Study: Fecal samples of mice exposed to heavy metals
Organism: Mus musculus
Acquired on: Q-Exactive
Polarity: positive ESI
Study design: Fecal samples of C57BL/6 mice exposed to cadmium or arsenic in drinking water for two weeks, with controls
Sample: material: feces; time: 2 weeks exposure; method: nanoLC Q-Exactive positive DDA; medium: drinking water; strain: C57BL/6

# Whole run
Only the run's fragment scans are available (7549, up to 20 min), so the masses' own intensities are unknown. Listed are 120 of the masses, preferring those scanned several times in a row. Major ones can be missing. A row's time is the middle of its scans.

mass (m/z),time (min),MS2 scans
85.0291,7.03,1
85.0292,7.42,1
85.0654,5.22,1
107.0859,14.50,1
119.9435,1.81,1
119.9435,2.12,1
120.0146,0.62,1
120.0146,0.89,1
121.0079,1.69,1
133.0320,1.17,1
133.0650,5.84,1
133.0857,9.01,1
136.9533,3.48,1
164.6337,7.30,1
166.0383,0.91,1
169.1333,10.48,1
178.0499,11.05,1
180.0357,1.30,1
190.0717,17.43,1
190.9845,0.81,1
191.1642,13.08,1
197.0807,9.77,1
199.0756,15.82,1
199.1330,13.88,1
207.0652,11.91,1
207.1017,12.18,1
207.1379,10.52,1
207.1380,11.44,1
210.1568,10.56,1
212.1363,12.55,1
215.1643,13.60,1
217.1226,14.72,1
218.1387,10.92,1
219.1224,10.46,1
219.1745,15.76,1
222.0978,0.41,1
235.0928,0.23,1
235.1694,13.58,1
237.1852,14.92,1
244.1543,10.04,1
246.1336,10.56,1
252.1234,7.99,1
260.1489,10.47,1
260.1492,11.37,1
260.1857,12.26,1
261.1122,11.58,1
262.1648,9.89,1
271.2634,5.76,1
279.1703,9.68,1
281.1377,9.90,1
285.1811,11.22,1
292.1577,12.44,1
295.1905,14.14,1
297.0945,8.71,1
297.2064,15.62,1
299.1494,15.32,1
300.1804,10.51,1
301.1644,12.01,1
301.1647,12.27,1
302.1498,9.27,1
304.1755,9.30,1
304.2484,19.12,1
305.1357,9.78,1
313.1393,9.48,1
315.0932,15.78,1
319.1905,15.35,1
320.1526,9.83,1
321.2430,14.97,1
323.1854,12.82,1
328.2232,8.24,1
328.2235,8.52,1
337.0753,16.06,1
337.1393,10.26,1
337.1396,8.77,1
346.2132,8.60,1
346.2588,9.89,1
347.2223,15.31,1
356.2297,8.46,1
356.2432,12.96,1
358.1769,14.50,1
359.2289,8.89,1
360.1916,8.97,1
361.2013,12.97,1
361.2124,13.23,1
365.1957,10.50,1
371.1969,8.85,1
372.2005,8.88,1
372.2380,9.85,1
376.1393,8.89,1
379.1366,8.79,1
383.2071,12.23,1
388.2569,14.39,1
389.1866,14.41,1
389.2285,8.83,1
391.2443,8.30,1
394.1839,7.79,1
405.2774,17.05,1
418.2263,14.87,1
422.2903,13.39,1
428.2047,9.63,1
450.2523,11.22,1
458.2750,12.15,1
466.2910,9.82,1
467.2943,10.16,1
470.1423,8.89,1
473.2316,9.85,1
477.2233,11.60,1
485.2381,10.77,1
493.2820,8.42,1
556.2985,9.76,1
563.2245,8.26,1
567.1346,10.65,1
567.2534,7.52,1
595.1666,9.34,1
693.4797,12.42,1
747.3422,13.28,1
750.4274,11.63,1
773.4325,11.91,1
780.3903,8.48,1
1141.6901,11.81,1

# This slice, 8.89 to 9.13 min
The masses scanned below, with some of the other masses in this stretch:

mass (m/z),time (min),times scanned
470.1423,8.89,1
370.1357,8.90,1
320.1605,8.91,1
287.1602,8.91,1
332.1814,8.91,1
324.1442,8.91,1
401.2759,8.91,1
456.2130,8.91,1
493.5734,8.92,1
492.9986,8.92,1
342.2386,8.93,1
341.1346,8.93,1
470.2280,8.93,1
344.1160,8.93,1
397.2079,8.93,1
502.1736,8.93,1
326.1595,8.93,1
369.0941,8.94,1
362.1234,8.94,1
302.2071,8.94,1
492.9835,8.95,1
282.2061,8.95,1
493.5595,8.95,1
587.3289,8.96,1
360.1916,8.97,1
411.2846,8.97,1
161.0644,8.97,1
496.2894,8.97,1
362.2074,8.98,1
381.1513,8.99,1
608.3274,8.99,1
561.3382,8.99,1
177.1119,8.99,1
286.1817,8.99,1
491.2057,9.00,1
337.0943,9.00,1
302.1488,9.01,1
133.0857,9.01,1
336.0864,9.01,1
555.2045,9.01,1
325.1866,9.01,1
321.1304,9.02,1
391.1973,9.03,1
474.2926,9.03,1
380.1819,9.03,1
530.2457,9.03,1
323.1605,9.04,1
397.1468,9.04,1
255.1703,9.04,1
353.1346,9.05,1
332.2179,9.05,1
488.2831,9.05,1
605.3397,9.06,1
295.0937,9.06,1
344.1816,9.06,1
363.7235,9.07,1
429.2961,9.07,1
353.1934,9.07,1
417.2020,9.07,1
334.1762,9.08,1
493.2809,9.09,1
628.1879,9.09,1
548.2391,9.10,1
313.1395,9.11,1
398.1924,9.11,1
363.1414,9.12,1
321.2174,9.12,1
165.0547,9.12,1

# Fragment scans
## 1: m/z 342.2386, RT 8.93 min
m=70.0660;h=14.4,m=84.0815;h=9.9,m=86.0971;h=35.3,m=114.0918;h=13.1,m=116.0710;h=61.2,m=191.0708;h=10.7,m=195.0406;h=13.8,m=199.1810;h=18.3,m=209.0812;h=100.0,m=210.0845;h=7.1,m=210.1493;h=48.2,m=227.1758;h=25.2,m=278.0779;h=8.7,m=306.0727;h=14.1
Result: Best ion formula, uncertain: C17H32N3O4+.
Structure candidates for C17H31N3O4 [M+H]+, most likely first: Leu-Leu-Pro, CC(C)CC(N)C(=O)NC(CC(C)C)C(=O)N1CCCC1C(=O)O: 19%; Leu-Ile-Pro, CCC(C)C(NC(=O)C(N)CC(C)C)C(=O)N1CCCC1C(=O)O: 14%; Ile-Leu-Pro, CCC(C)C(N)C(=O)NC(CC(C)C)C(=O)N1CCCC1C(=O)O: 14%; Ile-Ile-Pro, CCC(C)C(N)C(=O)NC(C(=O)N1CCCC1C(=O)O)C(C)CC: 8%; something else: 45%
Peak assignments: m/z 70.0660 C4H8N+; m/z 84.0815 C5H10N+; m/z 86.0971 C5H12N+; m/z 114.0918 C6H12NO+; m/z 116.0710 C5H10NO2+; m/z 199.1810 C11H23N2O+ (C6H9NO3 lost); m/z 210.1493 C12H20NO2+ (C5H12N2O2 lost); m/z 227.1758 C12H23N2O2+ (C5H9NO2 lost)

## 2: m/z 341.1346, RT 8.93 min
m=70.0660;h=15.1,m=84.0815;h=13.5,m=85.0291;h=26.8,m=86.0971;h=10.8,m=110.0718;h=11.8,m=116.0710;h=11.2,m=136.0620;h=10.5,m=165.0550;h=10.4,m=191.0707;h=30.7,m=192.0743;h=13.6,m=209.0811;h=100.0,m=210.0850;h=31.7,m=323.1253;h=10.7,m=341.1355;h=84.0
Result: Best ion formula, uncertain: C15H21N2O7+.
Peak assignments: m/z 70.0660 C4H8N+; m/z 84.0815 C5H10N+; m/z 85.0291 C4H5O2+; m/z 86.0971 C5H12N+; m/z 116.0710 C5H10NO2+; m/z 136.0620 C4H10NO4+; m/z 165.0550 C9H9O3+ (C6H12N2O4 lost); m/z 191.0707 C11H11O3+ (C4H10N2O4 lost); m/z 209.0811 C11H13O4+ (C4H8N2O3 lost); m/z 323.1253 C15H19N2O6+ (H2O lost); m/z 341.1355 C15H21N2O7+ precursor

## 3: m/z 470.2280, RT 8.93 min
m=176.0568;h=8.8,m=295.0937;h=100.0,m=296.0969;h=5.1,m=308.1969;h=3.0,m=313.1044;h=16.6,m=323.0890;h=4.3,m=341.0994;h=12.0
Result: Ion C25H32N3O6+, likely [M+H]+ of C25H31N3O6; structure open. A better scan would help confirm this.
Structure candidates for C25H31N3O6 [M+H]+, most likely first: NCCCCN(CCCNC(=O)C=Cc1ccc(O)c(O)c1)C(=O)C=Cc1ccc(O)c(O)c1: 8%; NCCCCNCCCN(C(=O)C=Cc1ccc(O)c(O)c1)C(=O)C=Cc1ccc(O)c(O)c1: 3%; something else: 89%
Peak assignments: m/z 176.0568 C6H10NO5+; m/z 295.0937 C13H15N2O6+ (C12H17N lost)

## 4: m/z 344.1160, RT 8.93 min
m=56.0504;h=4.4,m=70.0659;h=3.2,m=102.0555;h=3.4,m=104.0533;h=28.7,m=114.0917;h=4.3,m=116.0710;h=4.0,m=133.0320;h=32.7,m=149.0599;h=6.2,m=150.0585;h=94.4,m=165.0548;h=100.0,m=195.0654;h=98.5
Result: Ranked ion formulas (unconfirmed): C15H22NO6S+, score 0.78. The first would be C15H21NO6S as [M+H]+. Under C15H22NO6S+: assigned ions: 195.0654 C10H11O4+, 165.0548 C9H9O3+, 150.0585 C5H12NO2S+, 149.0599 C9H9O2+, 133.0320 C5H9O2S+, 114.0917 C6H12NO+, 104.0533 C4H10NS+, 56.0504 C3H6N+. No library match.

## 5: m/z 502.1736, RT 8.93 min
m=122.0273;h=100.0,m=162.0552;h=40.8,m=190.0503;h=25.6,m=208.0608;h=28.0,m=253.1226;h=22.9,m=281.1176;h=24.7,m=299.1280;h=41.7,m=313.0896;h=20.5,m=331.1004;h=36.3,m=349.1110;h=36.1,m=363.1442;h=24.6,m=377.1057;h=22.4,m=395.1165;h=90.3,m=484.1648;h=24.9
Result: Neutral losses: H2O to 484.1648. Formula: undetermined. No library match.

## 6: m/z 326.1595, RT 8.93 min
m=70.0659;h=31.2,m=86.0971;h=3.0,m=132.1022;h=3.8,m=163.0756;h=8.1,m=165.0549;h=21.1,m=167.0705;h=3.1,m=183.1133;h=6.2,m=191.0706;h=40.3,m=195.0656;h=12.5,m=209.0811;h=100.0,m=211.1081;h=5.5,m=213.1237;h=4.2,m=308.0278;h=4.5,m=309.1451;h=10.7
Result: Ion C16H24NO6+, likely [M+H]+ of C16H23NO6; structure open.
Peak assignments: m/z 70.0659 C4H8N+; m/z 163.0756 C10H11O2+ (C6H13NO4 lost); m/z 165.0549 C9H9O3+ (C7H15NO3 lost); m/z 191.0706 C11H11O3+ (C5H13NO3 lost); m/z 195.0656 C10H11O4+ (C6H13NO2 lost); m/z 209.0811 C11H13O4+ (C5H11NO2 lost)

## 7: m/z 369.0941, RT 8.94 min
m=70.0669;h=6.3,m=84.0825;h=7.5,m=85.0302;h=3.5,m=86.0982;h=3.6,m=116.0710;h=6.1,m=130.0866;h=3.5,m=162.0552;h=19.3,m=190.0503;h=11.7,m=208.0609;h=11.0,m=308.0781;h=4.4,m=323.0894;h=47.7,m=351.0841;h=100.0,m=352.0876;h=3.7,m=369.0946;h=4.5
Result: Neutral losses: H2O to 351.0841, CH2O2 to 323.0894. Ranked ion formulas (unconfirmed): C15H17N2O9+, score 0.89. The first would be C15H16N2O9 as [M+H]+. Under C15H17N2O9+: assigned ions: 351.0841 C15H15N2O8+, 323.0894 C14H15N2O7+, 308.0781 C14H14NO7+, 208.0609 C10H10NO4+, 190.0503 C10H8NO3+, 162.0552 C9H8NO2+, 116.0710 C5H10NO2+. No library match.

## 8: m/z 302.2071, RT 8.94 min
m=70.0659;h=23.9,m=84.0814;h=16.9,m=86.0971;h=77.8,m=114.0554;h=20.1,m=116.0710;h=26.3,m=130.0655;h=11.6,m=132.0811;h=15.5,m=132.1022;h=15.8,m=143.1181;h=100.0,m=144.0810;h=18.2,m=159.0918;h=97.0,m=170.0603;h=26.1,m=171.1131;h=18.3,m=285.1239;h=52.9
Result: Ion C14H28N3O4+, likely [M+H]+ of C14H27N3O4; structure open.
Peak assignments: m/z 70.0659 C4H8N+; m/z 84.0814 C5H10N+; m/z 86.0971 C5H12N+; m/z 114.0554 C5H8NO2+ (C9H20N2O2 lost); m/z 116.0710 C5H10NO2+ (C9H18N2O2 lost); m/z 130.0655 C9H8N+; m/z 132.0811 C9H10N+; m/z 132.1022 C6H14NO2+ (C8H14N2O2 lost); m/z 143.1181 C7H15N2O+ (C7H13NO3 lost); m/z 144.0810 C10H10N+; m/z 159.0918 C10H11N2+; m/z 171.1131 C8H15N2O2+ (C6H13NO2 lost)

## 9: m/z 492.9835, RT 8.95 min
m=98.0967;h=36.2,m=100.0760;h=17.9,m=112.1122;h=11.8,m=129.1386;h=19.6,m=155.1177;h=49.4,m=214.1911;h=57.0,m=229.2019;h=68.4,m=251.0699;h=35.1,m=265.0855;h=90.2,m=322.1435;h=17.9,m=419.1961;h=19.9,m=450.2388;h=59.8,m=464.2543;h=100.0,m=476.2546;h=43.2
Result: Fragments with one fitting formula: 129.1386 C7H17N2+, 112.1122 C7H14N+, 100.0760 C5H10NO+, 98.0967 C6H12N+. Formula: undetermined. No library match.

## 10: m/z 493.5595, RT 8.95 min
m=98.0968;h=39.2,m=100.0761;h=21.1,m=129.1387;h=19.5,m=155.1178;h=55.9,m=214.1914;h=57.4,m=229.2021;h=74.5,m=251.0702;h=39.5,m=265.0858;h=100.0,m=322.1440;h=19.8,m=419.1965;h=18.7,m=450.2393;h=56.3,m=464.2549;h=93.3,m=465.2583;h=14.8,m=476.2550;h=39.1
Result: Fragments with one fitting formula: 129.1387 C7H17N2+, 100.0761 C5H10NO+, 98.0968 C6H12N+. Formula: undetermined. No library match.

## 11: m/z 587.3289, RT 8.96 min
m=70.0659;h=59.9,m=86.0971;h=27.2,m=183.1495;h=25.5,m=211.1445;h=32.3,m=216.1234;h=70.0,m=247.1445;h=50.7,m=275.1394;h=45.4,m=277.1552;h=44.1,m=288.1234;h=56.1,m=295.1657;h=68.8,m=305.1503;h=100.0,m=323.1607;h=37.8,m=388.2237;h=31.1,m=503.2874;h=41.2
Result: Fragments with one fitting formula: 86.0971 C5H12N+, 70.0659 C4H8N+. Formula: undetermined. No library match.

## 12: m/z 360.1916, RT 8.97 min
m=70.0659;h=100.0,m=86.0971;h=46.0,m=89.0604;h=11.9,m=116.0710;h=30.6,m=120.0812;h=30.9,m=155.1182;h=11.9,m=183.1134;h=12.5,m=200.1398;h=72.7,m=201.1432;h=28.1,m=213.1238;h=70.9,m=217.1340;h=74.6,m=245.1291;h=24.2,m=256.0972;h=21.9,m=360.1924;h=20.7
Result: [M+H]+ of C19H25N3O4; probably Phe-Pro-Pro, NC(Cc1ccccc1)C(=O)N1CCCC1C(=O)N1CCCC1C(=O)O or a near isomer.
Peak assignments: m/z 70.0659 C4H8N+; m/z 86.0971 C5H12N+; m/z 116.0710 C5H10NO2+; m/z 120.0812 C8H10N+; m/z 155.1182 C8H15N2O+; m/z 183.1134 C9H15N2O2+ (C10H11NO2 lost); m/z 200.1398 C9H18N3O2+ (C10H8O2 lost); m/z 213.1238 C10H17N2O3+ (C9H9NO lost); m/z 217.1340 C13H17N2O+ (C6H9NO3 lost); m/z 245.1291 C14H17N2O2+ (C5H9NO2 lost); m/z 256.0972 C15H14NO3+ (C4H12N2O lost); m/z 360.1924 C19H26N3O4+ precursor

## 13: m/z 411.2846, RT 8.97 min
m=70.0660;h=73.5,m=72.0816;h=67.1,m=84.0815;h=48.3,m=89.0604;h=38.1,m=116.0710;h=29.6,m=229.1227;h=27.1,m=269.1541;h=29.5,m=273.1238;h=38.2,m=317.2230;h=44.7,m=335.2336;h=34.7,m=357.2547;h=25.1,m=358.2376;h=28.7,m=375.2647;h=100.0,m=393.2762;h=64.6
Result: Ion C22H39N2O5+, likely [M+H]+ of C22H38N2O5; structure open.
Peak assignments: m/z 70.0660 C4H8N+; m/z 72.0816 C4H10N+; m/z 84.0815 C5H10N+; m/z 116.0710 C5H10NO2+; m/z 317.2230 C19H29N2O2+; m/z 335.2336 C19H31N2O3+ (C3H8O2 lost); m/z 357.2547 C22H33N2O2+ (3 H2O lost); m/z 358.2376 C22H32NO3+ (2 H2O + NH3 lost); m/z 375.2647 C22H35N2O3+ (2 H2O lost); m/z 393.2762 C22H37N2O4+ (H2O lost)

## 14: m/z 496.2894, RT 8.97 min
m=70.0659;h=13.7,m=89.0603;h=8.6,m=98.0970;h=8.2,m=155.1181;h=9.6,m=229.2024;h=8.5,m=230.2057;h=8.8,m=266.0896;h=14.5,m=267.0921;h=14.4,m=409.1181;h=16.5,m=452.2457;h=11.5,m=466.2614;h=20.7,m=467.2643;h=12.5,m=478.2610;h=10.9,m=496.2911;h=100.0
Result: Fragments with one fitting formula: 98.0970 C6H12N+, 89.0603 C4H9O2+, 70.0659 C4H8N+. Formula: undetermined. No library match.

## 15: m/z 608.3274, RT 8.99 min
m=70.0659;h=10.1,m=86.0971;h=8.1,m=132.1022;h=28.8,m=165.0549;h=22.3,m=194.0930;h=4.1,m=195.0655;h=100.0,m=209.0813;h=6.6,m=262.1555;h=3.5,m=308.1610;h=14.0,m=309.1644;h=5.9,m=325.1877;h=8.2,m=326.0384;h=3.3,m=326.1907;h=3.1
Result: Fragments with one fitting formula: 86.0971 C5H12N+, 70.0659 C4H8N+. Formula: undetermined. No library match.

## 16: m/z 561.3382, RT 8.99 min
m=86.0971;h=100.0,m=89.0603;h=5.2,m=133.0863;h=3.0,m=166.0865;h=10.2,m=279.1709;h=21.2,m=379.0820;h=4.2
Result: Ranked ion formulas (unconfirmed): C27H49N2O10+, score 0.53. Under C27H49N2O10+: assigned product ions: 279.1709 C15H23N2O3+, 166.0865 C9H12NO2+, 89.0603 C4H9O2+, 86.0971 C5H12N+. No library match.

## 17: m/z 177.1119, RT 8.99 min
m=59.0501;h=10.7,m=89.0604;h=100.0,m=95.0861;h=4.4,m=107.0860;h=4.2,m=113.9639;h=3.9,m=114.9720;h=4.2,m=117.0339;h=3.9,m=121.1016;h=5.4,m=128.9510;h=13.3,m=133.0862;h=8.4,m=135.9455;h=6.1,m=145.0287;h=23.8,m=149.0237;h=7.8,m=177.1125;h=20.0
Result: Best ion formula, uncertain: C8H17O4+.
Peak assignments: m/z 59.0501 C3H7O+ (C5H10O3 lost); m/z 89.0604 C4H9O2+ (C4H8O2 lost); m/z 95.0861 C7H11+; m/z 133.0862 C6H13O3+ (C2H4O lost); m/z 177.1125 C8H17O4+ precursor

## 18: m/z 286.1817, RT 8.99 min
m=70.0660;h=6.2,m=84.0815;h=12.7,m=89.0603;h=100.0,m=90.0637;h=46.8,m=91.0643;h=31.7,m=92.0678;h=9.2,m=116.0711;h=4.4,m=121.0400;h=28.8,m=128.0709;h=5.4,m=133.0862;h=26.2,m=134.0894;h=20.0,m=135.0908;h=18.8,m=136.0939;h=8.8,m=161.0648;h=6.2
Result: Fragments with one fitting formula: 89.0603 C4H9O2+, 84.0815 C5H10N+, 70.0660 C4H8N+. Formula: undetermined. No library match.

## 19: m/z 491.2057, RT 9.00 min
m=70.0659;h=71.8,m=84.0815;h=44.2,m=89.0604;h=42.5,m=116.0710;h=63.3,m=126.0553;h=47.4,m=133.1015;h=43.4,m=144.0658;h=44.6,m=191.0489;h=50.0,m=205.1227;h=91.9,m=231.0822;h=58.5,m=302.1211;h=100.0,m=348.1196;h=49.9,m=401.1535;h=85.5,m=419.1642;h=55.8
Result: Fragments with one fitting formula: 144.0658 C6H10NO3+, 133.1015 C10H13+, 116.0710 C5H10NO2+, 89.0604 C4H9O2+, 84.0815 C5H10N+, 70.0659 C4H8N+. Formula: undetermined. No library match.

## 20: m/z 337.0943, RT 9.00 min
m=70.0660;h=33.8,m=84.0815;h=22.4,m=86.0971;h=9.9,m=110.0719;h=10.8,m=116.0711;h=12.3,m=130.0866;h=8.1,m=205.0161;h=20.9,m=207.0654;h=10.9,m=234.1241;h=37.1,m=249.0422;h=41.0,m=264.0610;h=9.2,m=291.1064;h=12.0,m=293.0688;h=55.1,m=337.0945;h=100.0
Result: Fragments with one fitting formula: 116.0711 C5H10NO2+, 86.0971 C5H12N+, 84.0815 C5H10N+, 70.0660 C4H8N+. Formula: undetermined. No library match.

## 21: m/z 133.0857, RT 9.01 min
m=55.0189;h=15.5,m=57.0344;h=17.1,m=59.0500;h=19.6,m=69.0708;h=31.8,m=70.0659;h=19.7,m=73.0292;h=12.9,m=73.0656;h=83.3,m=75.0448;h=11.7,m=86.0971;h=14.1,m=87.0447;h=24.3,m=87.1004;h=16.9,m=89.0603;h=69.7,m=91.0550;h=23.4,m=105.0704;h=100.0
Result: Neutral losses: C2H6O to 87.0447, C2H4O2 to 73.0656, CH2O2 + H2O to 69.0708. Fragments with one fitting formula: 89.0603 C4H9O2+, 87.0447 C4H7O2+, 75.0448 C3H7O2+, 73.0656 C4H9O+, 73.0292 C3H5O2+, 70.0659 C4H8N+, 69.0708 C5H9+, 59.0500 C3H7O+, 57.0344 C3H5O+. Formula: undetermined. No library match.

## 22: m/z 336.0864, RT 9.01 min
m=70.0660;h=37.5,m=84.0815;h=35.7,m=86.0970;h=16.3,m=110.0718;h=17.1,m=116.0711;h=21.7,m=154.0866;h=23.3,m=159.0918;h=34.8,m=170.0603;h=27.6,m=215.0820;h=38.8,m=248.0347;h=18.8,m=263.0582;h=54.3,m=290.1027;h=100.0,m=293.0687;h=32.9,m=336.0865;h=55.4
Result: Fragments with one fitting formula: 159.0918 C10H11N2+, 116.0711 C5H10NO2+, 110.0718 C5H8N3+, 86.0970 C5H12N+, 84.0815 C5H10N+, 70.0660 C4H8N+. Formula: undetermined. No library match.

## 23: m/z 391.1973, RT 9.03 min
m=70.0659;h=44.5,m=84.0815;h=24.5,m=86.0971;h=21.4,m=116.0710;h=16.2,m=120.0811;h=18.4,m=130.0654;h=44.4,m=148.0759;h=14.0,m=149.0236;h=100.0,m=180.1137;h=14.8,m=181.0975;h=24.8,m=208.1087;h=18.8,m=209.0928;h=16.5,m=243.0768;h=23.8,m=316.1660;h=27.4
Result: Best ion formula, uncertain: C19H27N4O5+.
Peak assignments: m/z 70.0659 C4H8N+; m/z 84.0815 C5H10N+; m/z 86.0971 C5H12N+; m/z 116.0710 C5H10NO2+; m/z 120.0811 C8H10N+; m/z 130.0654 C9H8N+; m/z 148.0759 C9H10NO+; m/z 149.0236 C8H5O3+; m/z 180.1137 C9H14N3O+; m/z 181.0975 C9H13N2O2+; m/z 208.1087 C10H14N3O2+ (C9H13NO3 lost); m/z 209.0928 C10H13N2O3+ (C9H14N2O2 lost); m/z 243.0768 C13H11N2O3+ (C6H16N2O2 lost); m/z 316.1660 C17H22N3O3+ (C2H5NO2 lost)

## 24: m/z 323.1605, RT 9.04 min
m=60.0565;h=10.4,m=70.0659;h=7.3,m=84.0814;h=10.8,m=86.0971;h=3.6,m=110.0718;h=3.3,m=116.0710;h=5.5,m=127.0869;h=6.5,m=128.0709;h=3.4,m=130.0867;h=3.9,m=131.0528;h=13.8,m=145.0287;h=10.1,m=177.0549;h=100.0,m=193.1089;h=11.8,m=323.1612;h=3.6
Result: Ranked ion formulas (unconfirmed): C16H23N2O5+, score 0.87. The first would be C16H22N2O5 as [M+H]+. Under C16H23N2O5+: assigned ions: 177.0549 C10H9O3+, 145.0287 C9H5O2+, 127.0869 C6H11N2O+, 116.0710 C5H10NO2+, 84.0814 C5H10N+, 70.0659 C4H8N+. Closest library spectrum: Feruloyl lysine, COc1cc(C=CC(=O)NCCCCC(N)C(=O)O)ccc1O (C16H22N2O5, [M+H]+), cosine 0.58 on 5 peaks; too weak to name it. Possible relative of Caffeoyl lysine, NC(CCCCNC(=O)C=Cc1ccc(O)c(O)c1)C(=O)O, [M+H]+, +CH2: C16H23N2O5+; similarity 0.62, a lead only.

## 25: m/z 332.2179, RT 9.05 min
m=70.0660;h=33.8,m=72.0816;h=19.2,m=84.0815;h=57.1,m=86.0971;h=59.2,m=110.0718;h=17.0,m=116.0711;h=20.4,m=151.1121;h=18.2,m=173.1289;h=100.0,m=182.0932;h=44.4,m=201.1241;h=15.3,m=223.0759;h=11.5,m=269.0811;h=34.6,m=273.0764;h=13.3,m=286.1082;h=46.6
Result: Ion C15H30N3O5+, likely [M+H]+ of C15H29N3O5; structure open.
Peak assignments: m/z 70.0660 C4H8N+; m/z 72.0816 C4H10N+; m/z 84.0815 C5H10N+; m/z 86.0971 C5H12N+; m/z 110.0718 C5H8N3+; m/z 116.0711 C5H10NO2+; m/z 151.1121 C10H15O+ (C5H15N3O4 lost); m/z 173.1289 C8H17N2O2+ (C7H13NO3 lost); m/z 182.0932 C8H12N3O2+; m/z 201.1241 C9H17N2O3+ (C6H13NO2 lost)

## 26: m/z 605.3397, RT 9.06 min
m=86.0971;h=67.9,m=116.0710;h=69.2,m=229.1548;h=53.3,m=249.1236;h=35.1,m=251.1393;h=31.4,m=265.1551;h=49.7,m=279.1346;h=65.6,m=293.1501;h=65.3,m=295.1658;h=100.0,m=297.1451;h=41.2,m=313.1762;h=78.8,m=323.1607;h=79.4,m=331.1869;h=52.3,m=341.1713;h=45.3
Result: Ion C27H49N4O11+, likely [M+H]+ of C27H48N4O11; structure open.
Peak assignments: m/z 86.0971 C5H12N+; m/z 116.0710 C5H10NO2+; m/z 229.1548 C11H21N2O3+; m/z 249.1236 C13H17N2O3+; m/z 251.1393 C13H19N2O3+; m/z 265.1551 C14H21N2O3+; m/z 279.1346 C14H19N2O4+; m/z 293.1501 C15H21N2O4+; m/z 295.1658 C15H23N2O4+; m/z 297.1451 C14H21N2O5+; m/z 313.1762 C15H25N2O5+; m/z 323.1607 C16H23N2O5+; m/z 331.1869 C15H27N2O6+; m/z 341.1713 C16H25N2O6+

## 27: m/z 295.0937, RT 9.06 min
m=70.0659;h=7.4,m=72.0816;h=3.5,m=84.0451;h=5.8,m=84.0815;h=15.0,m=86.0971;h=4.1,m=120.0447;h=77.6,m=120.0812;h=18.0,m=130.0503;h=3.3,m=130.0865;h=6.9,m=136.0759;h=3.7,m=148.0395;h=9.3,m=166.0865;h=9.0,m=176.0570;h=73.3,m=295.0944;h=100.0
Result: Ion formula C14H11N6O2+; adduct and structure open. Class: Pteridines and derivatives.
Peak assignments: m/z 84.0451 C4H6NO+; m/z 120.0447 C7H6NO+ (C7H5N5O lost); m/z 148.0395 C8H6NO2+ (C6H5N5 lost); m/z 176.0570 C7H6N5O+ (C7H5NO lost); m/z 295.0944 C14H11N6O2+ precursor

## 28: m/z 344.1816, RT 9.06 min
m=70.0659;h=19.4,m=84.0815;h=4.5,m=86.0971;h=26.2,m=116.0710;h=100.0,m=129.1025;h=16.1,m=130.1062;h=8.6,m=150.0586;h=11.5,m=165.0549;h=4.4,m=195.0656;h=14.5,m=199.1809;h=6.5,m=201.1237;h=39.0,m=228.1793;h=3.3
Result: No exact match. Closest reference: Valylproline, CC(C)C(N)C(=O)N1CCCC1C(=O)O ([M+H]+ 215.1390), shifted by +129.0426 (+C5H7NO3). Likely C15H25N3O6, observed as [M+H]+. The scaffold is a hypothesis.
Peak assignments: m/z 70.0659 C4H8N+; m/z 84.0815 C5H10N+; m/z 86.0971 C5H12N+; m/z 116.0710 C5H10NO2+; m/z 129.1025 C6H13N2O+; m/z 201.1237 C9H17N2O3+ (C6H9NO3 lost)

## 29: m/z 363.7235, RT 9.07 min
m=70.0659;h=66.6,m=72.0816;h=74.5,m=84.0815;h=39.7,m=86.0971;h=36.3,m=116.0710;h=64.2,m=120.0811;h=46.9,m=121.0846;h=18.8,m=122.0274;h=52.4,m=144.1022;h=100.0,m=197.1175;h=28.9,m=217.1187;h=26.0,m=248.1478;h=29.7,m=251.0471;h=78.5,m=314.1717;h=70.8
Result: Fragments with one fitting formula: 120.0811 C8H10N+, 116.0710 C5H10NO2+, 86.0971 C5H12N+, 84.0815 C5H10N+, 72.0816 C4H10N+, 70.0659 C4H8N+. Formula: undetermined. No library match.

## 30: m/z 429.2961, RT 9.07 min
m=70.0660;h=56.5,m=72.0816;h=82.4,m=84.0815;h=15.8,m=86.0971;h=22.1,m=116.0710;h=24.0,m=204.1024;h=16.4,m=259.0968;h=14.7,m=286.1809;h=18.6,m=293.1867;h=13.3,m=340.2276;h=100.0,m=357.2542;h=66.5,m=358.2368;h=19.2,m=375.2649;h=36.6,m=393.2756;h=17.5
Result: Ion C22H41N2O6+, likely [M+H]+ of C22H40N2O6; structure open.
Peak assignments: m/z 70.0660 C4H8N+; m/z 72.0816 C4H10N+; m/z 84.0815 C5H10N+; m/z 86.0971 C5H12N+; m/z 116.0710 C5H10NO2+; m/z 204.1024 C12H14NO2+; m/z 340.2276 C22H30NO2+; m/z 357.2542 C22H33N2O2+; m/z 375.2649 C22H35N2O3+ (3 H2O lost); m/z 393.2756 C22H37N2O4+ (2 H2O lost)

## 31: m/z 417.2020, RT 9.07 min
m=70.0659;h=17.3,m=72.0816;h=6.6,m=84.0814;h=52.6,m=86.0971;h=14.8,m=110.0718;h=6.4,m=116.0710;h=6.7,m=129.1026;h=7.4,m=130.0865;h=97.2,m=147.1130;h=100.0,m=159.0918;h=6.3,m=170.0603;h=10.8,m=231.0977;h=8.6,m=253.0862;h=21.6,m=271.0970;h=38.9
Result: Ion C22H29N2O6+, likely [M+H]+ of C22H28N2O6; structure open.
Peak assignments: m/z 70.0659 C4H8N+; m/z 72.0816 C4H10N+; m/z 84.0814 C5H10N+; m/z 86.0971 C5H12N+; m/z 116.0710 C5H10NO2+; m/z 129.1026 C6H13N2O+; m/z 130.0865 C6H12NO2+; m/z 147.1130 C6H15N2O2+; m/z 159.0918 C10H11N2+; m/z 170.0603 C11H8NO+; m/z 231.0977 C9H15N2O5+ (C13H14O lost); m/z 253.0862 C16H13O3+ (C6H16N2O3 lost); m/z 271.0970 C16H15O4+ (C6H14N2O2 lost)

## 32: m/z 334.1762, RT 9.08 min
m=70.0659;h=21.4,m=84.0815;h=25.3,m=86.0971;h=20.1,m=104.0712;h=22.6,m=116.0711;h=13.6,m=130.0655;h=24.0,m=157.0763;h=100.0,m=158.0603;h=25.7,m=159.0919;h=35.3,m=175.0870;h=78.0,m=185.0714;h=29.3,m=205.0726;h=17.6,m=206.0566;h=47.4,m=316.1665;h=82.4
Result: Ion formula C17H24N3O4+; adduct and structure open.
Peak assignments: m/z 70.0659 C4H8N+; m/z 84.0815 C5H10N+; m/z 86.0971 C5H12N+; m/z 104.0712 C4H10NO2+; m/z 116.0711 C5H10NO2+; m/z 130.0655 C9H8N+; m/z 157.0763 C10H9N2+ (C7H15NO4 lost); m/z 158.0603 C10H8NO+ (C7H16N2O3 lost); m/z 159.0919 C10H11N2+ (C7H13NO4 lost); m/z 175.0870 C10H11N2O+ (C7H13NO3 lost); m/z 185.0714 C11H9N2O+ (C6H15NO3 lost); m/z 206.0566 C9H8N3O3+ (C8H16O lost); m/z 316.1665 C17H22N3O3+ (H2O lost)

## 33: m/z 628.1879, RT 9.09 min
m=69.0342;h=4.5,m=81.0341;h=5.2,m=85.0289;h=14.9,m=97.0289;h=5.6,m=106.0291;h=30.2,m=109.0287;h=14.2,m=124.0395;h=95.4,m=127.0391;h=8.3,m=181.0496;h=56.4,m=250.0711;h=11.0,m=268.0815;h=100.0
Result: Ion formula C27H34NO16+; adduct and structure open.
Peak assignments: m/z 69.0342 C4H5O+; m/z 81.0341 C5H5O+; m/z 85.0289 C4H5O2+; m/z 97.0289 C5H5O2+; m/z 106.0291 C6H4NO+; m/z 109.0287 C6H5O2+; m/z 124.0395 C6H6NO2+; m/z 127.0391 C6H7O3+; m/z 181.0496 C9H9O4+; m/z 250.0711 C12H12NO5+; m/z 268.0815 C12H14NO6+

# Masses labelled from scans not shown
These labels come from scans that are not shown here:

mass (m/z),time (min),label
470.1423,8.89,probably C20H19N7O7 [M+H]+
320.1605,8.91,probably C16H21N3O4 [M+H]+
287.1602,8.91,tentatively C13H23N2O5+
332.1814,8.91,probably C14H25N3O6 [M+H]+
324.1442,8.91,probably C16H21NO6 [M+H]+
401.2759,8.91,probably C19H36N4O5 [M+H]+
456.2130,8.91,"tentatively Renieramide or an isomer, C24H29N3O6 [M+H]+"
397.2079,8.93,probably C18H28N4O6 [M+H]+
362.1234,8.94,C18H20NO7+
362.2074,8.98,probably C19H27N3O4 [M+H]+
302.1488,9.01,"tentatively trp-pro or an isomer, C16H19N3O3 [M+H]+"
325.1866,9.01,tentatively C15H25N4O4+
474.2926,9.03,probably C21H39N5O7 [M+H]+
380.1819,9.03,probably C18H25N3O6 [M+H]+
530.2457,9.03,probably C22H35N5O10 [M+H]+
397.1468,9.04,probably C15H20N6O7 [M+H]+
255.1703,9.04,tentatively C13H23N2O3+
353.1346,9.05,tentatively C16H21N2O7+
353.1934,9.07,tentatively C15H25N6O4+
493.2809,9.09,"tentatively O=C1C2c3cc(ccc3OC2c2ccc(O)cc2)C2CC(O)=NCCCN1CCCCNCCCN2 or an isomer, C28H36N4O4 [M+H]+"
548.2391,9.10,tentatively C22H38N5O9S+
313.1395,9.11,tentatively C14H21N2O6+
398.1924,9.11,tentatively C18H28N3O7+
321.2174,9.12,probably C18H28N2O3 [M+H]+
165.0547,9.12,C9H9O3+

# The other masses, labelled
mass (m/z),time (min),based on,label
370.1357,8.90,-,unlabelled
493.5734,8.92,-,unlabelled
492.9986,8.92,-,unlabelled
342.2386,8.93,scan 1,tentatively C17H32N3O4+
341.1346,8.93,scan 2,tentatively C15H21N2O7+
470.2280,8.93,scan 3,probably C25H31N3O6 [M+H]+
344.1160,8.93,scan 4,unlabelled
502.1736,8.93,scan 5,unlabelled
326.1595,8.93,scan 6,probably C16H23NO6 [M+H]+
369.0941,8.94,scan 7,unlabelled
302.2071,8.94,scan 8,probably C14H27N3O4 [M+H]+
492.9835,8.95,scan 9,unlabelled
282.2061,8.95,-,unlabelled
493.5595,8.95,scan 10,unlabelled
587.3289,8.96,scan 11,unlabelled
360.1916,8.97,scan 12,"likely Phe-Pro-Pro or an isomer, C19H25N3O4 [M+H]+"
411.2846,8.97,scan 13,probably C22H38N2O5 [M+H]+
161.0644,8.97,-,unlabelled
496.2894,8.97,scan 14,unlabelled
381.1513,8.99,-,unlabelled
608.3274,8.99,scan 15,unlabelled
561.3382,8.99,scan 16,unlabelled
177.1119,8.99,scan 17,tentatively C8H17O4+
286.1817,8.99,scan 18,unlabelled
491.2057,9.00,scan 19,unlabelled
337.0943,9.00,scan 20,unlabelled
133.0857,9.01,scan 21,unlabelled
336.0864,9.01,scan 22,unlabelled
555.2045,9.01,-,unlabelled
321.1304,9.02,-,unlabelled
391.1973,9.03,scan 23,tentatively C19H27N4O5+
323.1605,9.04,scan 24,unlabelled
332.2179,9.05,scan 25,probably C15H29N3O5 [M+H]+
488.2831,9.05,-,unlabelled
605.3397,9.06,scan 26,probably C27H48N4O11 [M+H]+
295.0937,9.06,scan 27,C14H11N6O2+
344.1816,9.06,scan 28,probably C15H25N3O6 [M+H]+
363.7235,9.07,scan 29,unlabelled
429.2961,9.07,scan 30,probably C22H40N2O6 [M+H]+
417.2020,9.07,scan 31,probably C22H28N2O6 [M+H]+
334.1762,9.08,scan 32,C17H24N3O4+
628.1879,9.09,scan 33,C27H34NO16+
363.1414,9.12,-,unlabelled